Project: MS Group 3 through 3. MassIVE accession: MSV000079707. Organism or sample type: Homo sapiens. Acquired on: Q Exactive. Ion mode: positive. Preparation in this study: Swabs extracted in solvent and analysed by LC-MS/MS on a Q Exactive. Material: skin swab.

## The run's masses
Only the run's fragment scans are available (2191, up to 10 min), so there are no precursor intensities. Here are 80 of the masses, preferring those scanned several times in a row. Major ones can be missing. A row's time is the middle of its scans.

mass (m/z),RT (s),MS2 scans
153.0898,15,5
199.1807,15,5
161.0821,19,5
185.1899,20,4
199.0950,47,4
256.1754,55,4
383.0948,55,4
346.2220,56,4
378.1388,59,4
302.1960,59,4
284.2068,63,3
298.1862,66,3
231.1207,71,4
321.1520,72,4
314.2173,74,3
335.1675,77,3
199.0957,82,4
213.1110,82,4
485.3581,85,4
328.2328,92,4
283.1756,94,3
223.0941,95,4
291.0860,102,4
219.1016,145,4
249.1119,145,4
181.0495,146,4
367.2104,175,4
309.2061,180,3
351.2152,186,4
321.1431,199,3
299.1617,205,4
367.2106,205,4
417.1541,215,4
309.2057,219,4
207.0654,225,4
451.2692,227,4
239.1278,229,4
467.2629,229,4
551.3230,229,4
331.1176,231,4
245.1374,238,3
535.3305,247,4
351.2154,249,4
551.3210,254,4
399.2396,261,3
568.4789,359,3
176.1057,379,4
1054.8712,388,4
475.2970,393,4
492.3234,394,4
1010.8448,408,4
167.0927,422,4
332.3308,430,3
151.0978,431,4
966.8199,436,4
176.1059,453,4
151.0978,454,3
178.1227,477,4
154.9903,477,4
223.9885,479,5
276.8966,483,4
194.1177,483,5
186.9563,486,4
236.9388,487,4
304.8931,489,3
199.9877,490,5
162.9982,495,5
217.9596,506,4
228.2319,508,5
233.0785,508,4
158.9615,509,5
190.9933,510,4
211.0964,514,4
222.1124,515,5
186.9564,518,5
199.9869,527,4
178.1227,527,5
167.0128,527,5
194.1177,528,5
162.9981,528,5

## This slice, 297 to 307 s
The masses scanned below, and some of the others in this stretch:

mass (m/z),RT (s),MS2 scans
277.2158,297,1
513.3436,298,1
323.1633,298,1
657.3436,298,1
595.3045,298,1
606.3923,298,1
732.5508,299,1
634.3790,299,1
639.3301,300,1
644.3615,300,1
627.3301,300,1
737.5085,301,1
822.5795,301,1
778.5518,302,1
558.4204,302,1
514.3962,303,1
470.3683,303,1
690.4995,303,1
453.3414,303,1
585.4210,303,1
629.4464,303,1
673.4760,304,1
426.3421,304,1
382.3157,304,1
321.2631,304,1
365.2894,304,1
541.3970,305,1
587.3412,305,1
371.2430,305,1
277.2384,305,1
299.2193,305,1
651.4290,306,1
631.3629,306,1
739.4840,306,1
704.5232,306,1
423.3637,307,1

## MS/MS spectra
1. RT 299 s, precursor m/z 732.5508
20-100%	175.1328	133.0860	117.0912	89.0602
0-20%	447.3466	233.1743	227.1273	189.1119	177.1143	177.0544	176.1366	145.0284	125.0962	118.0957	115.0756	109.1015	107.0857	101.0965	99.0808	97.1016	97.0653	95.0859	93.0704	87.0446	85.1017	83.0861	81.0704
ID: [M+NH4]+ of C36H74O13; best candidate, uncertain: PPG (12), CC(O)COC(C)COC(C)COC(C)COC(C)COC(C)COC(C)COC(C)COC(C)COC(C)COC(C)COC(C)CO.
Chance of each structure for C36H74O13 [M+NH4]+:
- PPG (12), CC(O)COC(C)COC(C)COC(C)COC(C)COC(C)COC(C)COC(C)COC(C)COC(C)COC(C)COC(C)CO: 0.69
- OCCCOCCCOCCCOCCCOCCCOCCCOCCCOCCCOCCCOCCCOCCCOCCCO: 0.05
- none of these: 0.26
Fragment ions:
- 81.0704 C6H9+
- 83.0861 C6H11+
- 85.1017 C6H13+
- 87.0446 C4H7O2+
- 89.0602 C4H9O2+
- 93.0704 C7H9+
- 95.0859 C7H11+
- 97.0653 C6H9O+
- 97.1016 C7H13+
- 99.0808 C6H11O+
- 101.0965 C6H13O+
- 107.0857 C8H11+
- 109.1015 C8H13+
- 115.0756 C6H11O2+
- 117.0912 C6H13O2+
- 125.0962 C8H13O+
- 145.0284 C9H5O2+
- 175.1328 C9H19O3+
- 177.0544 C10H9O3+
- 189.1119 C9H17O4+
- 227.1273 C12H19O4+
- 233.1743 C12H25O4+

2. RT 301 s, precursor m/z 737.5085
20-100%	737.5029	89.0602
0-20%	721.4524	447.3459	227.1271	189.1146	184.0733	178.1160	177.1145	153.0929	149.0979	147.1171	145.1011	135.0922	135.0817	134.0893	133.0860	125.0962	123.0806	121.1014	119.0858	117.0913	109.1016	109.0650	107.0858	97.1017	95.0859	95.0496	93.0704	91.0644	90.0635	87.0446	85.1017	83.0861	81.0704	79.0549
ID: Comes out with scan 1, and together they fit one molecule, C36H74O13, as [M+NH4]+ there and [M+Na]+ here. Going by this scan only: Fragments with one fitting formula: 147.1171 C11H15+, 145.1011 C11H13+, 125.0962 C8H13O+, 123.0806 C8H11O+, 121.1014 C9H13+, 119.0858 C9H11+, 117.0913 C6H13O2+, 109.1016 C8H13+, 109.0650 C7H9O+, 107.0858 C8H11+, 97.1017 C7H13+, 95.0859 C7H11+, 95.0496 C6H7O+, 93.0704 C7H9+, 89.0602 C4H9O2+, 87.0446 C4H7O2+, 85.1017 C6H13+, 83.0861 C6H11+, 81.0704 C6H9+, 79.0549 C6H7+. Possible markers: 89.0602 (polyethylene glycol unit).

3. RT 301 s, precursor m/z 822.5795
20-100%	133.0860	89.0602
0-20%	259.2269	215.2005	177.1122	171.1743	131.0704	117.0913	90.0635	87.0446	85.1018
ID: [M+NH4]+ of C39H80O16; a weak lead is CCCCCCCCCOCCOCCOCCOCCOCCOCCOCCOCCOCCOCCOCCOCCOCCOCCOCCO or something close to it.
Chance of each structure for C39H80O16 [M+NH4]+:
- CCCCCCCCCOCCOCCOCCOCCOCCOCCOCCOCCOCCOCCOCCOCCOCCOCCOCCO: 0.34
- CCCCCCC(C)COCCOCCOCCOCCOCCOCCOCCOCCOCCOCCOCCOCCOCCOCCOCCO (in silico): 0.03
- none of these: 0.63
Fragment ions:
- 85.1018 C6H13+
- 87.0446 C4H7O2+
- 89.0602 C4H9O2+
- 117.0913 C6H13O2+
- 131.0704 C6H11O3+
- 171.1743 C11H23O+
- 177.1122 C8H17O4+
- 215.2005 C13H27O2+
- 259.2269 C15H31O3+

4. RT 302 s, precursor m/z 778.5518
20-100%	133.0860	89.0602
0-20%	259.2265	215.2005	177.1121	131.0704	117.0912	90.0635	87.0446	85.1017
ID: [M+NH4]+ of C37H76O15; a weak lead is CCCCCCCCCOCCOCCOCCOCCOCCOCCOCCOCCOCCOCCOCCOCCOCCOCCO or something close to it.
Chance of each structure for C37H76O15 [M+NH4]+:
- CCCCCCCCCOCCOCCOCCOCCOCCOCCOCCOCCOCCOCCOCCOCCOCCOCCO: 0.38
- none of these: 0.62
Fragment ions:
- 85.1017 C6H13+
- 87.0446 C4H7O2+
- 89.0602 C4H9O2+
- 117.0912 C6H13O2+
- 131.0704 C6H11O3+
- 177.1121 C8H17O4+
- 215.2005 C13H27O2+
- 259.2265 C15H31O3+

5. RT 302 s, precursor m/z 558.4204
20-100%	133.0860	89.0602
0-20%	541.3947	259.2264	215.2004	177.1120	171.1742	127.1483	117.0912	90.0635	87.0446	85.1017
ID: [M+NH4]+ of C27H56O10; best candidate, uncertain: CCCCCCCCCOCCOCCOCCOCCOCCOCCOCCOCCOCCO.
Chance of each structure for C27H56O10 [M+NH4]+:
- CCCCCCCCCOCCOCCOCCOCCOCCOCCOCCOCCOCCO: 0.70
- none of these: 0.30
Fragment ions:
- 85.1017 C6H13+
- 87.0446 C4H7O2+
- 89.0602 C4H9O2+
- 117.0912 C6H13O2+
- 127.1483 C9H19+
- 171.1742 C11H23O+
- 177.1120 C8H17O4+
- 215.2004 C13H27O2+
- 259.2264 C15H31O3+
- 541.3947 C27H57O10+ (loss of NH3)

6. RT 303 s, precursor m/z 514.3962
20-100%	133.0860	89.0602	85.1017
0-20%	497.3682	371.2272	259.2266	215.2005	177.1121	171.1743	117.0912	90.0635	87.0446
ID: [M+NH4]+ of C25H52O9; best candidate, uncertain: CCCCCCCCCOCCOCCOCCOCCOCCOCCOCCOCCO.
Chance of each structure for C25H52O9 [M+NH4]+:
- CCCCCCCCCOCCOCCOCCOCCOCCOCCOCCOCCO: 0.65
- none of these: 0.35
Fragment ions:
- 85.1017 C6H13+
- 87.0446 C4H7O2+
- 89.0602 C4H9O2+
- 117.0912 C6H13O2+
- 171.1743 C11H23O+
- 177.1121 C8H17O4+
- 215.2005 C13H27O2+
- 259.2266 C15H31O3+
- 371.2272 C16H35O9+
- 497.3682 C25H53O9+ (loss of NH3)

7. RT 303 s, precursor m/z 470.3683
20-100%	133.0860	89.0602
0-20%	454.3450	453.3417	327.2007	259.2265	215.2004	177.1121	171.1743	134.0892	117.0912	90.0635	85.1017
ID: [M+NH4]+ of C23H48O8; best candidate, uncertain: CCCCCCCCCOCCOCCOCCOCCOCCOCCOCCO.
Chance of each structure for C23H48O8 [M+NH4]+:
- CCCCCCCCCOCCOCCOCCOCCOCCOCCOCCO: 0.62
- none of these: 0.38
Fragment ions:
- 85.1017 C6H13+
- 89.0602 C4H9O2+
- 117.0912 C6H13O2+
- 171.1743 C11H23O+
- 177.1121 C8H17O4+
- 215.2004 C13H27O2+
- 327.2007 C14H31O8+
- 453.3417 C23H49O8+ (loss of NH3)

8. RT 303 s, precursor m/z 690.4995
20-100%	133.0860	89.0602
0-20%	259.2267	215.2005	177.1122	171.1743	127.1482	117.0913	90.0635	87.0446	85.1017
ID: [M+NH4]+ of C33H68O13; best candidate, uncertain: CCCCCCCCCOCCOCCOCCOCCOCCOCCOCCOCCOCCOCCOCCOCCO. Class: Organooxygen compounds.
Chance of each structure for C33H68O13 [M+NH4]+:
- CCCCCCCCCOCCOCCOCCOCCOCCOCCOCCOCCOCCOCCOCCOCCO: 0.52
- none of these: 0.48
Fragment ions:
- 85.1017 C6H13+
- 87.0446 C4H7O2+
- 89.0602 C4H9O2+
- 117.0913 C6H13O2+
- 127.1482 C9H19+
- 171.1743 C11H23O+
- 177.1122 C8H17O4+
- 215.2005 C13H27O2+
- 259.2267 C15H31O3+

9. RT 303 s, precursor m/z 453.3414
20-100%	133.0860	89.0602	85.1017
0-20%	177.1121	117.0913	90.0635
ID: Appears at about the same time as scan 7, and the two masses fit one molecule, C23H48O8, as [M+NH4]+ there and [M+H]+ here. [M+H]+ of C23H48O8; best candidate, uncertain: CCCCCCCCCOCCOCCOCCOCCOCCOCCOCCO. Class: Organooxygen compounds.
Chance of each structure for C23H48O8 [M+H]+:
- CCCCCCCCCOCCOCCOCCOCCOCCOCCOCCO: 0.52
- CC(C)CCCCCCOCCOCCOCCOCCOCCOCCOCCO (in silico): 0.03
- none of these: 0.45
Fragment ions:
- 85.1017 C6H13+
- 89.0602 C4H9O2+
- 117.0913 C6H13O2+
- 177.1121 C8H17O4+

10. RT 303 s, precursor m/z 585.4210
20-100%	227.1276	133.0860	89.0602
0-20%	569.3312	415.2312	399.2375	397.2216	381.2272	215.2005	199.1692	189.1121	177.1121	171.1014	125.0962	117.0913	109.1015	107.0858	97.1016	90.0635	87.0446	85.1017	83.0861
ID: Likely formula C29H60O11 ([M+H]+, ion C29H61O11+).
Chance of each structure for C29H60O11 [M+H]+:
- CCCCCCCCCOCCOCCOCCOCCOCCOCCOCCOCCOCCOCCO: 0.34
- none of these: 0.66
Fragment ions:
- 83.0861 C6H11+
- 85.1017 C6H13+
- 87.0446 C4H7O2+
- 89.0602 C4H9O2+
- 97.1016 C7H13+
- 107.0858 C8H11+
- 109.1015 C8H13+
- 117.0913 C6H13O2+
- 125.0962 C8H13O+
- 171.1014 C9H15O3+
- 177.1121 C8H17O4+
- 189.1121 C9H17O4+
- 199.1692 C12H23O2+
- 215.2005 C13H27O2+
- 227.1276 C12H19O4+

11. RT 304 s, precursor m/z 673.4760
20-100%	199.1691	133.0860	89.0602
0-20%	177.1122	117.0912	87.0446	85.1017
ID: Fragments with one fitting formula: 117.0912 C6H13O2+, 89.0602 C4H9O2+, 87.0446 C4H7O2+, 85.1017 C6H13+. Possible markers: 89.0602 (polyethylene glycol unit).

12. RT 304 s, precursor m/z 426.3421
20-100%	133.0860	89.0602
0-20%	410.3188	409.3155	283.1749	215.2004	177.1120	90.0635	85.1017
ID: [M+NH4]+ of C21H44O7; best candidate, uncertain: CCCCCCCCCOCCOCCOCCOCCOCCOCCO.
Chance of each structure for C21H44O7 [M+NH4]+:
- CCCCCCCCCOCCOCCOCCOCCOCCOCCO: 0.66
- none of these: 0.34
Fragment ions:
- 85.1017 C6H13+
- 89.0602 C4H9O2+
- 177.1120 C8H17O4+
- 215.2004 C13H27O2+
- 283.1749 C12H27O7+
- 409.3155 C21H45O7+ (loss of NH3)

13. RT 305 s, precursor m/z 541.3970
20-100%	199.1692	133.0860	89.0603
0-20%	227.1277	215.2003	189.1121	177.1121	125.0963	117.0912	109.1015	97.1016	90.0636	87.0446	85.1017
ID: Fragments with one fitting formula: 125.0963 C8H13O+, 117.0912 C6H13O2+, 109.1015 C8H13+, 97.1016 C7H13+, 89.0603 C4H9O2+, 87.0446 C4H7O2+, 85.1017 C6H13+. Possible markers: 89.0603 (polyethylene glycol unit). Tentative formulas, best first: C27H57O10+, score 0.10.

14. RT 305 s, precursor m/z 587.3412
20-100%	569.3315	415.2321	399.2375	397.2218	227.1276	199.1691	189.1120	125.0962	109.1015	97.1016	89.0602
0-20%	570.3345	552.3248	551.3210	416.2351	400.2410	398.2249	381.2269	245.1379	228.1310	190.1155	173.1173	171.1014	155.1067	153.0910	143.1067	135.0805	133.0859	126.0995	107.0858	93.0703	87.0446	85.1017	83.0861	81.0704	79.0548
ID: Best ion formula, uncertain: C30H51O11+.
Fragment ions:
- 79.0548 C6H7+
- 81.0704 C6H9+
- 83.0861 C6H11+
- 85.1017 C6H13+
- 87.0446 C4H7O2+
- 89.0602 C4H9O2+
- 93.0703 C7H9+
- 97.1016 C7H13+
- 107.0858 C8H11+
- 109.1015 C8H13+
- 125.0962 C8H13O+
- 135.0805 C9H11O+
- 143.1067 C8H15O2+
- 153.0910 C9H13O2+
- 155.1067 C9H15O2+
- 171.1014 C9H15O3+
- 173.1173 C9H17O3+
- 189.1120 C9H17O4+
- 199.1691 C12H23O2+
- 227.1276 C12H19O4+
- 245.1379 C12H21O5+
- 381.2269 C21H33O6+
- 397.2218 C21H33O7+
- 399.2375 C21H35O7+
- 415.2321 C21H35O8+
- 551.3210 C30H47O9+ (loss of 2 H2O)
- 569.3315 C30H49O10+ (loss of H2O)

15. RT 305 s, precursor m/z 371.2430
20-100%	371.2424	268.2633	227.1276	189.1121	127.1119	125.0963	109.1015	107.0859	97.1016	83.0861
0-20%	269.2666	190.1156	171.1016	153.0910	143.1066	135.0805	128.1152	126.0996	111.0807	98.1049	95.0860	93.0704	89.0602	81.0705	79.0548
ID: Likely formula C20H34O6 ([M+H]+, ion C20H35O6+).
Fragment ions:
- 79.0548 C6H7+
- 81.0705 C6H9+
- 83.0861 C6H11+
- 89.0602 C4H9O2+
- 93.0704 C7H9+
- 95.0860 C7H11+
- 97.1016 C7H13+
- 107.0859 C8H11+
- 109.1015 C8H13+
- 111.0807 C7H11O+
- 125.0963 C8H13O+
- 127.1119 C8H15O+
- 135.0805 C9H11O+
- 143.1066 C8H15O2+
- 153.0910 C9H13O2+
- 171.1016 C9H15O3+
- 189.1121 C9H17O4+
- 227.1276 C12H19O4+
- 371.2424 C20H35O6+ precursor

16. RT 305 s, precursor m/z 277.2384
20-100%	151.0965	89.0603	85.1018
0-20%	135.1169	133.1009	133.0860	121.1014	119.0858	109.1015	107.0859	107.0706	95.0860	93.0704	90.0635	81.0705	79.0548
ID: [M+H]+ of C15H32O4; best candidate, uncertain: 2-[2-(2-nonoxyethoxy)ethoxy]ethanol, CCCCCCCCCOCCOCCOCCO.
Chance of each structure for C15H32O4 [M+H]+:
- 2-[2-(2-nonoxyethoxy)ethoxy]ethanol, CCCCCCCCCOCCOCCOCCO: 0.64
- none of these: 0.36
Fragment ions:
- 79.0548 C6H7+
- 81.0705 C6H9+
- 85.1018 C6H13+
- 93.0704 C7H9+
- 95.0860 C7H11+
- 107.0706 C4H11O3+
- 107.0859 C8H11+
- 109.1015 C8H13+
- 119.0858 C9H11+
- 121.1014 C9H13+
- 135.1169 C10H15+
- 151.0965 C6H15O4+

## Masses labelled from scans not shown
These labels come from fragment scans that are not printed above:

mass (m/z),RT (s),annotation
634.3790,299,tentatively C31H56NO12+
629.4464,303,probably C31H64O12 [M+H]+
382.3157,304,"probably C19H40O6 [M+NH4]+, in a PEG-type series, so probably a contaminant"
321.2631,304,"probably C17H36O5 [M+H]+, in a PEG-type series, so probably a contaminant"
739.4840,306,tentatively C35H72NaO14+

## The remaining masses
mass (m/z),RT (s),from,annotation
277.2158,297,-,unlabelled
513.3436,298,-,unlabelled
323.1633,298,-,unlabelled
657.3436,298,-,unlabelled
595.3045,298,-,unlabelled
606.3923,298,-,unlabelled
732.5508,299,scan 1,"tentatively PPG (12), C36H74O13 [M+NH4]+, usually a lab contaminant"
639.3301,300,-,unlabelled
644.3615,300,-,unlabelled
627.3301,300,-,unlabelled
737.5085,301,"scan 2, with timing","probably [M+Na]+ of the molecule that gives 732.5508 (tentatively PPG (12)), usually a lab contaminant"
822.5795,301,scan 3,"tentatively CCCCCCCCCOCCOCCOCCOCCOCCOCCOCCOCCOCCOCCOCCOCCOCCOCCOCCO or an isomer, C39H80O16 [M+NH4]+, usually a lab contaminant"
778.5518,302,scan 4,"tentatively CCCCCCCCCOCCOCCOCCOCCOCCOCCOCCOCCOCCOCCOCCOCCOCCOCCO or an isomer, C37H76O15 [M+NH4]+, usually a lab contaminant"
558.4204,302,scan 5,"tentatively CCCCCCCCCOCCOCCOCCOCCOCCOCCOCCOCCOCCO, C27H56O10 [M+NH4]+, usually a lab contaminant"
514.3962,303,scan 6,"tentatively CCCCCCCCCOCCOCCOCCOCCOCCOCCOCCOCCO, C25H52O9 [M+NH4]+, usually a lab contaminant"
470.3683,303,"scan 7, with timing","probably [M+NH4]+ of the molecule that gives 453.3414 (tentatively CCCCCCCCCOCCOCCOCCOCCOCCOCCOCCO), usually a lab contaminant"
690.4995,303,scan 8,"tentatively CCCCCCCCCOCCOCCOCCOCCOCCOCCOCCOCCOCCOCCOCCOCCO, C33H68O13 [M+NH4]+, usually a lab contaminant"
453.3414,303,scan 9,"tentatively CCCCCCCCCOCCOCCOCCOCCOCCOCCOCCO, C23H48O8 [M+H]+, usually a lab contaminant"
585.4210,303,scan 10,probably C29H60O11 [M+H]+
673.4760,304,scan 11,unlabelled
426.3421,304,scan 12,"tentatively CCCCCCCCCOCCOCCOCCOCCOCCOCCO, C21H44O7 [M+NH4]+, usually a lab contaminant"
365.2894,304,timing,"probably [M+H]+ of the molecule that gives 382.3157 (C19H40O6), in a PEG-type series, so probably a contaminant"
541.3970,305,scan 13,unlabelled
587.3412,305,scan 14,tentatively C30H51O11+
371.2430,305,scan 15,probably C20H34O6 [M+H]+
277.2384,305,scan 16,"tentatively 2-[2-(2-nonoxyethoxy)ethoxy]ethanol, C15H32O4 [M+H]+, usually a lab contaminant"
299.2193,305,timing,"probably [M+Na]+ of the molecule that gives 277.2384 (tentatively 2-[2-(2-nonoxyethoxy)ethoxy]ethanol), usually a lab contaminant"
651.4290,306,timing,probably [M+Na]+ of the molecule that gives 629.4464 (C31H64O12)
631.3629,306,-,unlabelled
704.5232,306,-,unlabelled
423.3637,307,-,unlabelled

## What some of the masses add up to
- At 299 s, 2 masses probably come from one molecule, tentatively PPG (12) (C36H74O13), usually a lab contaminant: 732.5508 [M+NH4]+ and 737.5085 [M+Na]+.
- At 303 s, 2 masses probably come from one molecule, tentatively CCCCCCCCCOCCOCCOCCOCCOCCOCCOCCO (C23H48O8), usually a lab contaminant: 453.3414 [M+H]+ and 470.3683 [M+NH4]+.
- At 303 s, 2 masses probably come from one molecule, C31H64O12: 629.4464 [M+H]+ and 651.4290 [M+Na]+.
- At 304 s, 2 masses probably come from one molecule, C19H40O6, in a PEG-type series, so probably a contaminant: 382.3157 [M+NH4]+ and 365.2894 [M+H]+.
- At 305 s, 2 masses probably come from one molecule, tentatively 2-[2-(2-nonoxyethoxy)ethoxy]ethanol (C15H32O4), usually a lab contaminant: 277.2384 [M+H]+ and 299.2193 [M+Na]+.